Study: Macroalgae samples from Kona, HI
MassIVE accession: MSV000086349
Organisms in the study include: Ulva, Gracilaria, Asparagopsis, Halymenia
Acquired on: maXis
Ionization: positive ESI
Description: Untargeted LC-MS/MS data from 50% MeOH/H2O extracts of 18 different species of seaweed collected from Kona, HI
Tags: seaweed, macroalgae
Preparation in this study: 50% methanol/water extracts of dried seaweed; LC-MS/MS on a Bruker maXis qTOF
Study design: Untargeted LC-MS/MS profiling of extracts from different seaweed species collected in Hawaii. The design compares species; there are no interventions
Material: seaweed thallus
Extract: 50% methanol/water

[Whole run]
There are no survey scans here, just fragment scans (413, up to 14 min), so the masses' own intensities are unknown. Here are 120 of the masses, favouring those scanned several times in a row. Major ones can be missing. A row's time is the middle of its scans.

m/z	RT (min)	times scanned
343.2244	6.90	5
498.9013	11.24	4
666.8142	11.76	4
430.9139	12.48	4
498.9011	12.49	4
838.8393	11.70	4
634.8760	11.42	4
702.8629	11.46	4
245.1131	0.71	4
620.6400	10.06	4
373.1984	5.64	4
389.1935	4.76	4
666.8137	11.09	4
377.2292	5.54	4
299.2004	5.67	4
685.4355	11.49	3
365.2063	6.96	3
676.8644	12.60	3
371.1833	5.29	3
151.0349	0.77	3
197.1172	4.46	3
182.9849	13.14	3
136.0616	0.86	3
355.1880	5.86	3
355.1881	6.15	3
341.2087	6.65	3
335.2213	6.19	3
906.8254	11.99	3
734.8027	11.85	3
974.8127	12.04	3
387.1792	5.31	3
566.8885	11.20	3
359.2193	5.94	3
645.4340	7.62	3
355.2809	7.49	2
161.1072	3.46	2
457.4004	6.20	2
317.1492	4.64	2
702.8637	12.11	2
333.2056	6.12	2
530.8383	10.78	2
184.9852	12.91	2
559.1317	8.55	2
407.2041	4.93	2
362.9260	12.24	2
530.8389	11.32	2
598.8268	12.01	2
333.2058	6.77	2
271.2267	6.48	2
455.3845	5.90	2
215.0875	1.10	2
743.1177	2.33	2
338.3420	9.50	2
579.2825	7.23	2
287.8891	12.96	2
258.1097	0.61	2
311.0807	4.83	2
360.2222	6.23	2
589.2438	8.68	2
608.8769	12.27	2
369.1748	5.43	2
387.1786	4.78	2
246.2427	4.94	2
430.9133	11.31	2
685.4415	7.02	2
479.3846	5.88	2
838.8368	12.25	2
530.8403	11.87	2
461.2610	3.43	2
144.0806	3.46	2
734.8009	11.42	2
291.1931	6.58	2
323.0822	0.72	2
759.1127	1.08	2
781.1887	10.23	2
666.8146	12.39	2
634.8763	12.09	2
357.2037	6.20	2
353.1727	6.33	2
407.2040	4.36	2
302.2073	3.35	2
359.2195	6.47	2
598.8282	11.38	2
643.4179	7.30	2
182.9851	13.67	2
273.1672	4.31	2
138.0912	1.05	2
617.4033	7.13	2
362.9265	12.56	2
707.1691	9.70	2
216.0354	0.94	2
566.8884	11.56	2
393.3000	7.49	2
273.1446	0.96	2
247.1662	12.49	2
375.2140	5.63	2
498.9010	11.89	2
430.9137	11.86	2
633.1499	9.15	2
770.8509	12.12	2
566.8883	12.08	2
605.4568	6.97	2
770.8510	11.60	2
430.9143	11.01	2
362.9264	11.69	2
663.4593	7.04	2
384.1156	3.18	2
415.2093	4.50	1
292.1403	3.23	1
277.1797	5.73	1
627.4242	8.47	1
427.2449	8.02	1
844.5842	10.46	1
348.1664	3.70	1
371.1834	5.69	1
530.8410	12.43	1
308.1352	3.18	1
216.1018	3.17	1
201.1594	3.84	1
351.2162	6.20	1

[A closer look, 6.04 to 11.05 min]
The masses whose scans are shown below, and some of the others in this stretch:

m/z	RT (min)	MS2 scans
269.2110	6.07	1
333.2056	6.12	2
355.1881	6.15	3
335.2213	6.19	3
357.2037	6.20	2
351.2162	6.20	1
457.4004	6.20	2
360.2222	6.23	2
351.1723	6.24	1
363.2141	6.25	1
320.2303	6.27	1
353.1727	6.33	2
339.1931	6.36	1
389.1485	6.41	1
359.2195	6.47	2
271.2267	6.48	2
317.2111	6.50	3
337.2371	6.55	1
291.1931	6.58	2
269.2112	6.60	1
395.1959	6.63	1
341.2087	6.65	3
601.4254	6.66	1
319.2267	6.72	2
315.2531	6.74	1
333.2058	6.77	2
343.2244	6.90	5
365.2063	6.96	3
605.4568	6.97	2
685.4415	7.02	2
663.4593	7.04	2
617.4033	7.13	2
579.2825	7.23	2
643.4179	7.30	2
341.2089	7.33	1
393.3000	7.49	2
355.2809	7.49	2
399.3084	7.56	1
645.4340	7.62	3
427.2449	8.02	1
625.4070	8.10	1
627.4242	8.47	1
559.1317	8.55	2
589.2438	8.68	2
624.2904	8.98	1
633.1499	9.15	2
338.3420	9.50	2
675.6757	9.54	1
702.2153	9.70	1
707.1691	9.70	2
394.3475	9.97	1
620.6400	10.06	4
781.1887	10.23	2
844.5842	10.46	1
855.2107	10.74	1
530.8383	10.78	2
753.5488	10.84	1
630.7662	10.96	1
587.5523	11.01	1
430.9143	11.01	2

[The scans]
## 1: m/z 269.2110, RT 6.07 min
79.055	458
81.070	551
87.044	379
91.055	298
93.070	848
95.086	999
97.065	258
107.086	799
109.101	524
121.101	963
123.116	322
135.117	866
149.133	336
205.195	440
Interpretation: Composition C16H29O3+; not identified further. Confidence 0.98.
Fragment ions: 79.055 = C6H7+ loss of C10H22O3; 81.070 = C6H9+ loss of C10H20O3; 87.044 = C4H7O2+ loss of C12H22O; 91.055 = C7H7+; 93.070 = C7H9+ loss of C9H20O3; 95.086 = C7H11+ loss of C9H18O3; 97.065 = C6H9O+ loss of C10H20O2; 107.086 = C8H11+ loss of C8H18O3; 109.101 = C8H13+ loss of C8H16O3; 121.101 = C9H13+ loss of C7H16O3; 123.116 = C9H15+ loss of C7H14O3; 135.117 = C10H15+ loss of C6H14O3; 149.133 = C11H17+ loss of C5H12O3; 205.195 = C15H25+ loss of CH2O2 + H2O

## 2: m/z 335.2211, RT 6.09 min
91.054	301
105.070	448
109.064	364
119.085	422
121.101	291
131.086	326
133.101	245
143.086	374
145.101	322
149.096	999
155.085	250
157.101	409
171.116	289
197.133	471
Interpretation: Likely formula C20H30O4 ([M+H]+, ion C20H31O4+). Confidence 0.92.
Fragment ions: 91.054 = C7H7+; 105.070 = C8H9+; 109.064 = C7H9O+; 119.085 = C9H11+; 121.101 = C9H13+; 131.086 = C10H11+; 133.101 = C10H13+; 143.086 = C11H11+ loss of C9H20O4; 145.101 = C11H13+ loss of C9H18O4; 149.096 = C10H13O+ loss of C10H18O3; 155.085 = C12H11+; 157.101 = C12H13+ loss of C8H18O4

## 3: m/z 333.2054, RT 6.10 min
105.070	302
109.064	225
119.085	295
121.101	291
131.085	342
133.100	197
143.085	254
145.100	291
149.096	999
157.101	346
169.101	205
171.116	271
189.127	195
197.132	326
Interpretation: Composition C20H29O4+; not identified further. Confidence 1.00.
Fragment ions: 105.070 = C8H9+; 109.064 = C7H9O+; 119.085 = C9H11+; 121.101 = C9H13+; 131.085 = C10H11+; 143.085 = C11H11+ loss of C9H18O4; 145.100 = C11H13+ loss of C9H16O4; 149.096 = C10H13O+ loss of C10H16O3; 157.101 = C12H13+ loss of C8H16O4; 169.101 = C13H13+ loss of C7H16O4; 171.116 = C13H15+ loss of C7H14O4; 189.127 = C13H17O+ loss of C7H12O3; 197.132 = C15H17+ loss of C5H12O4

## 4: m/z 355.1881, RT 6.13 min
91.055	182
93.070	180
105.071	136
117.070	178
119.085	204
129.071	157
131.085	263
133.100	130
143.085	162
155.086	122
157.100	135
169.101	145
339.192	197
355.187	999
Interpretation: Likely formula C20H28O4 ([M+Na]+, ion C20H28NaO4+). Confidence 0.98.
Fragment ions: 91.055 = C7H7+; 93.070 = C7H9+; 105.071 = C8H9+; 117.070 = C9H9+; 119.085 = C9H11+; 131.085 = C10H11+; 133.100 = C10H13+; 143.085 = C11H11+; 155.086 = C12H11+; 157.100 = C12H13+ loss of C8H15NaO4; 169.101 = C13H13+ loss of C7H15NaO4; 355.187 = C20H28NaO4+ (precursor)
Structure candidates for C20H28O4 [M+Na]+, most likely first: 0.20 CCCCCC(O)C=CC1C=CC(=O)C1=CC=CCCCC(=O)O; 0.11 CCCCCC=CCC1C=CC(=O)C1=CC1OC1CCCC(=O)O; 0.11 Delta(12)-prostaglandin J3, CCC=CCC(O)CC=C1C(=O)C=CC1CC=CCCCC(=O)O; 0.06 CCCCCC=CCC1(O)C=CC(=O)C1=CC=CCCCC(=O)O (in silico); 0.52 not listed

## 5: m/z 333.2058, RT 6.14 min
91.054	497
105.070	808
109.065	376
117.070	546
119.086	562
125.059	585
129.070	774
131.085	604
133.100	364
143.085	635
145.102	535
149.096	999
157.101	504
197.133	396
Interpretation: Comes out with scan 4, and the two masses fit one molecule, C20H28O4, as [M+Na]+ there and [M+H]+ here. So this ion is probably C20H29O4+.
Fragment ions: 91.054 = C7H7+; 105.070 = C8H9+; 109.065 = C7H9O+; 117.070 = C9H9+; 119.086 = C9H11+; 125.059 = C7H9O2+; 129.070 = C10H9+; 131.085 = C10H11+; 143.085 = C11H11+ loss of C9H18O4; 145.102 = C11H13+ loss of C9H16O4; 149.096 = C10H13O+ loss of C10H16O3; 157.101 = C12H13+ loss of C8H16O4; 197.133 = C15H17+ loss of C5H12O4

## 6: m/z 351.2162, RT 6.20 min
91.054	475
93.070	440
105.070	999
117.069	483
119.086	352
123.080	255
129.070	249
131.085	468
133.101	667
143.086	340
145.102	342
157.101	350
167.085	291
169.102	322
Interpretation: Likely formula C20H30O5 ([M+H]+, ion C20H31O5+). Confidence 0.87.
Fragment ions: 91.054 = C7H7+; 93.070 = C7H9+; 105.070 = C8H9+; 117.069 = C9H9+; 119.086 = C9H11+; 123.080 = C8H11O+; 129.070 = C10H9+; 131.085 = C10H11+; 133.101 = C10H13+; 143.086 = C11H11+; 145.102 = C11H13+; 157.101 = C12H13+ loss of C8H18O5; 167.085 = C13H11+
Structure candidates for C20H30O5 [M+H]+, most likely first: 0.09 CC1C2=CC(=O)OC2(O)CC2C1C(O)CC1C(C)(CO)CCCC21C; 0.04 CCC=CCC1=C(CCCCC(CCC(=O)O)OC(C)=O)CCC1=O; 0.87 not listed

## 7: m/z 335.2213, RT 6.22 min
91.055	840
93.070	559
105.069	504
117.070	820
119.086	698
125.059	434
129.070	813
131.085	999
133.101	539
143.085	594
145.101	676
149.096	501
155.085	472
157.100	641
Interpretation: Likely formula C20H30O4 ([M+H]+, ion C20H31O4+). Confidence 0.82.
Fragment ions: 91.055 = C7H7+; 93.070 = C7H9+; 105.069 = C8H9+; 117.070 = C9H9+; 119.086 = C9H11+; 125.059 = C7H9O2+; 129.070 = C10H9+; 131.085 = C10H11+; 133.101 = C10H13+; 143.085 = C11H11+ loss of C9H20O4; 145.101 = C11H13+ loss of C9H18O4; 149.096 = C10H13O+ loss of C10H18O3; 155.085 = C12H11+; 157.100 = C12H13+ loss of C8H18O4

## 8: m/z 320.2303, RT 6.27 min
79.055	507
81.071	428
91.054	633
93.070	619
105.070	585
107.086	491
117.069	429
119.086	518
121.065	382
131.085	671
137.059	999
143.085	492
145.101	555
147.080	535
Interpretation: Low-mass fragments fit 119.086 C9H11+, 107.086 C8H11+, 105.070 C8H9+, 93.070 C7H9+, 91.054 C7H7+. Commonly read as 91.054 (benzyl or tropylium), though other structures fit. Formula: undetermined. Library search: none.

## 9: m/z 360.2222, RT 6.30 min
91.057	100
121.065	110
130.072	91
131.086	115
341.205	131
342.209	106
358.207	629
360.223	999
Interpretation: Best ion formula, uncertain: C20H32NaO4+. What was isolated is the M+1 isotope of that ion.

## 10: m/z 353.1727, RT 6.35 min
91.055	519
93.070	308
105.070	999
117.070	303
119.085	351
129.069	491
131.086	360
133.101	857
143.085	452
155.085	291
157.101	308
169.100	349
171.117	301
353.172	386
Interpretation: Low-mass fragments fit 171.117 C13H15+, 143.085 C11H11+, 133.101 C10H13+, 131.086 C10H11+, 119.085 C9H11+, 117.070 C9H9+, 105.070 C8H9+, 93.070 C7H9+, 91.055 C7H7+. Commonly read as 91.055 (benzyl or tropylium), though other structures fit. Formula: undetermined. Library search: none.

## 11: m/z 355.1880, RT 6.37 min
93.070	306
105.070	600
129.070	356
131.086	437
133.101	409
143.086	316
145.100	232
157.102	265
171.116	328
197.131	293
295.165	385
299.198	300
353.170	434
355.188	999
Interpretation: Likely formula C20H28O4 ([M+Na]+, ion C20H28NaO4+). Confidence 0.93.
Fragment ions: 93.070 = C7H9+; 105.070 = C8H9+; 129.070 = C10H9+; 131.086 = C10H11+; 133.101 = C10H13+; 143.086 = C11H11+; 157.102 = C12H13+ loss of C8H15NaO4; 171.116 = C13H15+ loss of C7H13NaO4; 299.198 = C18H28NaO2+ loss of C2O2; 355.188 = C20H28NaO4+ (precursor)
Structure candidates for C20H28O4 [M+Na]+, most likely first: 0.09 C=CC(O)C#CC#CC(O)C=CCCCCCCCCOC(C)=O; 0.04 17beta-Hydroxy-4-oxa-5alpha-androst-1-en-3-one acetate, CC(=O)OC1CCC2C3CCC4OC(=O)C=CC4(C)C3CCC12C; 0.03 CC(=O)OC1CCC2C3CCC4=CC(=O)CCC4(O)C3CCC12C; 0.84 not listed

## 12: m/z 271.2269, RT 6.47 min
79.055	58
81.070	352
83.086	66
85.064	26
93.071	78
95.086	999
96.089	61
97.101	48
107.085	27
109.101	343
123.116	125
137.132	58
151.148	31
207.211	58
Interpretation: Likely formula C16H30O3 ([M+H]+, ion C16H31O3+). Confidence 0.77.
Fragment ions: 79.055 = C6H7+; 81.070 = C6H9+ loss of C10H22O3; 83.086 = C6H11+ loss of C10H20O3; 93.071 = C7H9+; 95.086 = C7H11+ loss of C9H20O3; 97.101 = C7H13+ loss of C9H18O3; 109.101 = C8H13+ loss of C8H18O3; 123.116 = C9H15+ loss of C7H16O3; 137.132 = C10H17+ loss of C6H14O3; 207.211 = C15H27+ loss of CH2O2 + H2O

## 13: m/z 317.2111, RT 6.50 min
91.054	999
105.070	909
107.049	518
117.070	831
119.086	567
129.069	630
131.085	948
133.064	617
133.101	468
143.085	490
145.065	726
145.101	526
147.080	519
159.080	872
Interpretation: Composition C20H29O3+; not identified further. Confidence 1.00.
Fragment ions: 91.054 = C7H7+; 105.070 = C8H9+; 107.049 = C7H7O+; 117.070 = C9H9+; 119.086 = C9H11+ loss of C11H18O3; 129.069 = C10H9+ loss of C10H20O3; 131.085 = C10H11+ loss of C10H18O3; 133.064 = C9H9O+ loss of C11H20O2; 133.101 = C10H13+ loss of C10H16O3; 143.085 = C11H11+ loss of C9H18O3; 145.065 = C10H9O+ loss of C10H20O2; 145.101 = C11H13+ loss of C9H16O3; 147.080 = C10H11O+ loss of C10H18O2; 159.080 = C11H11O+ loss of C9H18O2

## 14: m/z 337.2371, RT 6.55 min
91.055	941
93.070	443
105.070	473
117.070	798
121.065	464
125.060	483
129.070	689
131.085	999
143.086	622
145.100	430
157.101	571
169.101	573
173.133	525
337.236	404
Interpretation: Likely formula C20H32O4 ([M+H]+, ion C20H33O4+). Confidence 0.94.
Fragment ions: 91.055 = C7H7+; 93.070 = C7H9+; 105.070 = C8H9+; 117.070 = C9H9+; 121.065 = C8H9O+; 125.060 = C7H9O2+; 129.070 = C10H9+; 131.085 = C10H11+; 143.086 = C11H11+; 145.100 = C11H13+ loss of C9H20O4; 157.101 = C12H13+; 169.101 = C13H13+; 173.133 = C13H17+ loss of C7H16O4; 337.236 = C20H33O4+ (precursor)

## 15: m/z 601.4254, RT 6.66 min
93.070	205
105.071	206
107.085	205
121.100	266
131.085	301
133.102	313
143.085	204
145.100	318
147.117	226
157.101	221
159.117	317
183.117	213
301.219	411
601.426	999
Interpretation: Composition C40H57O4+; not identified further. Confidence 1.00.
Fragment ions: 93.070 = C7H9+; 105.071 = C8H9+; 107.085 = C8H11+; 131.085 = C10H11+; 133.102 = C10H13+; 143.085 = C11H11+; 147.117 = C11H15+; 157.101 = C12H13+; 159.117 = C12H15+; 183.117 = C14H15+; 601.426 = C40H57O4+ (precursor)

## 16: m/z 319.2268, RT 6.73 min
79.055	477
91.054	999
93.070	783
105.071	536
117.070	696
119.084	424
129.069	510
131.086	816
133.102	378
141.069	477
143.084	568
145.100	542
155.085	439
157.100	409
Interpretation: Composition C20H31O3+; not identified further. Confidence 1.00.
Fragment ions: 79.055 = C6H7+; 91.054 = C7H7+; 93.070 = C7H9+; 105.071 = C8H9+; 117.070 = C9H9+; 129.069 = C10H9+ loss of C10H22O3; 131.086 = C10H11+ loss of C10H20O3; 133.102 = C10H13+ loss of C10H18O3; 141.069 = C11H9+; 155.085 = C12H11+

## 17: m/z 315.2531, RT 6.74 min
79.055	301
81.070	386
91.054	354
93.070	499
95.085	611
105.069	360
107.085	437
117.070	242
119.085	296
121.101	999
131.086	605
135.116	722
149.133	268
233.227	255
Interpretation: Likely formula C18H34O4 ([M+H]+, ion C18H35O4+). Confidence 0.89.
Fragment ions: 79.055 = C6H7+; 81.070 = C6H9+; 91.054 = C7H7+; 93.070 = C7H9+; 95.085 = C7H11+; 105.069 = C8H9+; 107.085 = C8H11+; 117.070 = C9H9+; 119.085 = C9H11+; 121.101 = C9H13+; 131.086 = C10H11+; 135.116 = C10H15+; 149.133 = C11H17+; 233.227 = C17H29+

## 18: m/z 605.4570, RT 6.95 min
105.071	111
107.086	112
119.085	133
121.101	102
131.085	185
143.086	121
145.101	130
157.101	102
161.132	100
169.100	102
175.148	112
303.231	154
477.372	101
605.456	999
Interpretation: Composition C40H61O4+; not identified further. Confidence 0.97.
Fragment ions: 105.071 = C8H9+; 107.086 = C8H11+; 119.085 = C9H11+; 121.101 = C9H13+; 131.085 = C10H11+; 143.086 = C11H11+; 145.101 = C11H13+; 157.101 = C12H13+; 161.132 = C12H17+; 169.100 = C13H13+; 175.148 = C13H19+; 477.372 = C33H49O2+ loss of C7H12O2; 605.456 = C40H61O4+ (precursor)

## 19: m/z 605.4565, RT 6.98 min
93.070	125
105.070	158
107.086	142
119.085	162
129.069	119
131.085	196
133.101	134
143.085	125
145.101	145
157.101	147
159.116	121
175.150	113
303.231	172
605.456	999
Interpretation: Composition C40H61O4+; not identified further. Confidence 0.98.
Fragment ions: 93.070 = C7H9+; 105.070 = C8H9+; 107.086 = C8H11+; 119.085 = C9H11+; 129.069 = C10H9+; 131.085 = C10H11+; 133.101 = C10H13+; 143.085 = C11H11+; 145.101 = C11H13+; 157.101 = C12H13+; 605.456 = C40H61O4+ (precursor)

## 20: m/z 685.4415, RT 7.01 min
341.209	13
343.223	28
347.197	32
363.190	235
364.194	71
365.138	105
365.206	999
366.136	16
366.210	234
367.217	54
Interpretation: Formula candidates: C39H61N2O8+, score 0.21. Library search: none.

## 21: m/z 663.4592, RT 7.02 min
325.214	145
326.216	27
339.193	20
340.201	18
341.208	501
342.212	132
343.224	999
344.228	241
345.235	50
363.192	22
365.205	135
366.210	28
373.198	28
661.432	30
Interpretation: Formula only (level 4): ion C40H64NaO6+; adduct uncertain.
Fragment ions: 325.214 = C20H30NaO2+; 341.208 = C20H30NaO3+; 343.224 = C20H32NaO3+

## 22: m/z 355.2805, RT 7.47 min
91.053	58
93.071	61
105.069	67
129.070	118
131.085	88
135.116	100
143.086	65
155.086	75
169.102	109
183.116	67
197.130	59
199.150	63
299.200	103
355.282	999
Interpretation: Low-mass fragments fit 155.086 C12H11+, 143.086 C11H11+, 129.070 C10H9+, 105.069 C8H9+. Formula: undetermined. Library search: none.

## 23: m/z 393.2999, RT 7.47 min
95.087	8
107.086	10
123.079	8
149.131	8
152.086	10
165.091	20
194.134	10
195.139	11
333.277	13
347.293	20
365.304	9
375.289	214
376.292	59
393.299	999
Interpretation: Likely formula C24H40O4 ([M+H]+, ion C24H41O4+). Confidence 0.92.
Fragment ions: 107.086 = C8H11+; 165.091 = C10H13O2+; 375.289 = C24H39O3+ loss of H2O; 393.299 = C24H41O4+ (precursor)

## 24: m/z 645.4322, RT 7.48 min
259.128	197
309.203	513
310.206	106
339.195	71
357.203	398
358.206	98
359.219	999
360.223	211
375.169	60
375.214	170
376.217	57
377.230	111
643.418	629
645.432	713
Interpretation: Best ion formula, uncertain: C36H62NaO8+. This scan alone may not settle the call. Confidence 0.77.
Fragment ions: 309.203 = C16H30NaO4+; 339.195 = C22H27O3+; 357.203 = C20H30NaO4+; 359.219 = C20H32NaO4+; 375.214 = C20H32NaO5+; 377.230 = C20H34NaO5+; 645.432 = C36H62NaO8+ (precursor)

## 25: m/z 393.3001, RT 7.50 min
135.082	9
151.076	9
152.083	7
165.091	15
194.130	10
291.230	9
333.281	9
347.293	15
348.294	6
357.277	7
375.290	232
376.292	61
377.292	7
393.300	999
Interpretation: Likely formula C24H40O4 ([M+H]+, ion C24H41O4+). Confidence 0.92.
Fragment ions: 165.091 = C10H13O2+; 375.290 = C24H39O3+ loss of H2O; 393.300 = C24H41O4+ (precursor)

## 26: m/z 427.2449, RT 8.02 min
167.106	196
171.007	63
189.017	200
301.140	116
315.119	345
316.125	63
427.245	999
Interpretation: Likely formula C24H36O5 ([M+Na]+, ion C24H36NaO5+).

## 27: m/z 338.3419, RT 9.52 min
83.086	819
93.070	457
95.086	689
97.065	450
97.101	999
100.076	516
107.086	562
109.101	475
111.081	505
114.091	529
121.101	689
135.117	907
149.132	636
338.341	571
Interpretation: Composition C22H44NO+; not identified further. Confidence 1.00.
Fragment ions: 83.086 = C6H11+; 93.070 = C7H9+; 95.086 = C7H11+; 97.065 = C6H9O+; 97.101 = C7H13+; 100.076 = C5H10NO+; 107.086 = C8H11+; 109.101 = C8H13+; 111.081 = C7H11O+; 114.091 = C6H12NO+; 121.101 = C9H13+; 135.117 = C10H15+; 149.132 = C11H17+; 338.341 = C22H44NO+ (precursor)

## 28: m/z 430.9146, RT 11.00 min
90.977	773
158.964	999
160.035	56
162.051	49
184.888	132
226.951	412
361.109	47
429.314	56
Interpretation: Likely salt cluster ion. Confidence 0.84.

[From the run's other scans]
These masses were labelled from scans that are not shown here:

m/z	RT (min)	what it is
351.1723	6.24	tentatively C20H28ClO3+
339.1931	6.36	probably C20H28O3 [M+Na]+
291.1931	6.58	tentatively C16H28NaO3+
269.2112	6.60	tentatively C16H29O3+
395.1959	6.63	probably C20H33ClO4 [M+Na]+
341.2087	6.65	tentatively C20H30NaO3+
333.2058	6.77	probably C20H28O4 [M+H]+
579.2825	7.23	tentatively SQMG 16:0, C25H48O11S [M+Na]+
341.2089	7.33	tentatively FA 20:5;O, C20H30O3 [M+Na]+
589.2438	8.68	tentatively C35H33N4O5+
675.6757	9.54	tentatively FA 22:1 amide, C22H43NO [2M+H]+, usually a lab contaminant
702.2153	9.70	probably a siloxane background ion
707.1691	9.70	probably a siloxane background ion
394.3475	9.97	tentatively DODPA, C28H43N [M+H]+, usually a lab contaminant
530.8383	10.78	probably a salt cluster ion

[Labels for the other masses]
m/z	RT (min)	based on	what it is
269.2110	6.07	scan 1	C16H29O3+
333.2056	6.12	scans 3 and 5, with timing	probably [M+H-H2O]+ of the molecule that gives 351.2162 (C20H30O5)
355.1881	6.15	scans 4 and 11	probably C20H28O4 [M+Na]+
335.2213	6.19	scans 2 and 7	probably C20H30O4 [M+H]+
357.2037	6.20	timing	probably [M+Na]+ of the molecule that gives 335.2213 (C20H30O4)
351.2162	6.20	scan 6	probably C20H30O5 [M+H]+
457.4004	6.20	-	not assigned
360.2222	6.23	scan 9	perhaps an isotope peak of C20H32NaO4+
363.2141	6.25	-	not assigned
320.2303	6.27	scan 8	not assigned
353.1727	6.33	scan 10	not assigned
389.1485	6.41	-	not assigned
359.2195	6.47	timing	probably [M+Na]+ of the molecule that gives 337.2371 (C20H32O4)
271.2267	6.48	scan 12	probably C16H30O3 [M+H]+
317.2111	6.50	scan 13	C20H29O3+
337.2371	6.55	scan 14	probably C20H32O4 [M+H]+
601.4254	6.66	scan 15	C40H57O4+
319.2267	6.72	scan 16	C20H31O3+
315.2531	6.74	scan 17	probably C18H34O4 [M+H]+
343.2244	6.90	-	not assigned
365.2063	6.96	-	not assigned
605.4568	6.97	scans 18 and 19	C40H61O4+
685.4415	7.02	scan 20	not assigned
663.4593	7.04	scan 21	C40H64NaO6+
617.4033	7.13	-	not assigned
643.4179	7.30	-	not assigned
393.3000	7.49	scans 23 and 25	probably C24H40O4 [M+H]+
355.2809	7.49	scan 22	not assigned
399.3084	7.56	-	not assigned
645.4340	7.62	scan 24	tentatively C36H62NaO8+
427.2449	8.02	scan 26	probably C24H36O5 [M+Na]+
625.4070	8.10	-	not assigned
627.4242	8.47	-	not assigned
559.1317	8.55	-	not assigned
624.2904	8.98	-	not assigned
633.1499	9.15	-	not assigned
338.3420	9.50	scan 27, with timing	probably [M+H]+ of the molecule that gives 675.6757 (tentatively FA 22:1 amide), usually a lab contaminant
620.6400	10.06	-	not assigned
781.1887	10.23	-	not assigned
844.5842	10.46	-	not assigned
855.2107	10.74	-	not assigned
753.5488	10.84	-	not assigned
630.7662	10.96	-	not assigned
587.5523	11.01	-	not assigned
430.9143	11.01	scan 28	probably a salt cluster ion

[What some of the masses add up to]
- At 6.19 min, 2 masses probably come from one molecule, C20H30O4: 335.2213 [M+H]+ and 357.2037 [M+Na]+.
- At 6.20 min, 2 masses probably come from one molecule, C20H30O5: 351.2162 [M+H]+ and 333.2056 [M+H-H2O]+.
- At 6.55 min, 2 masses probably come from one molecule, C20H32O4: 337.2371 [M+H]+ and 359.2195 [M+Na]+.
- At 9.54 min, 2 masses probably come from one molecule, tentatively FA 22:1 amide (C22H43NO), usually a lab contaminant: 675.6757 [2M+H]+ and 338.3420 [M+H]+.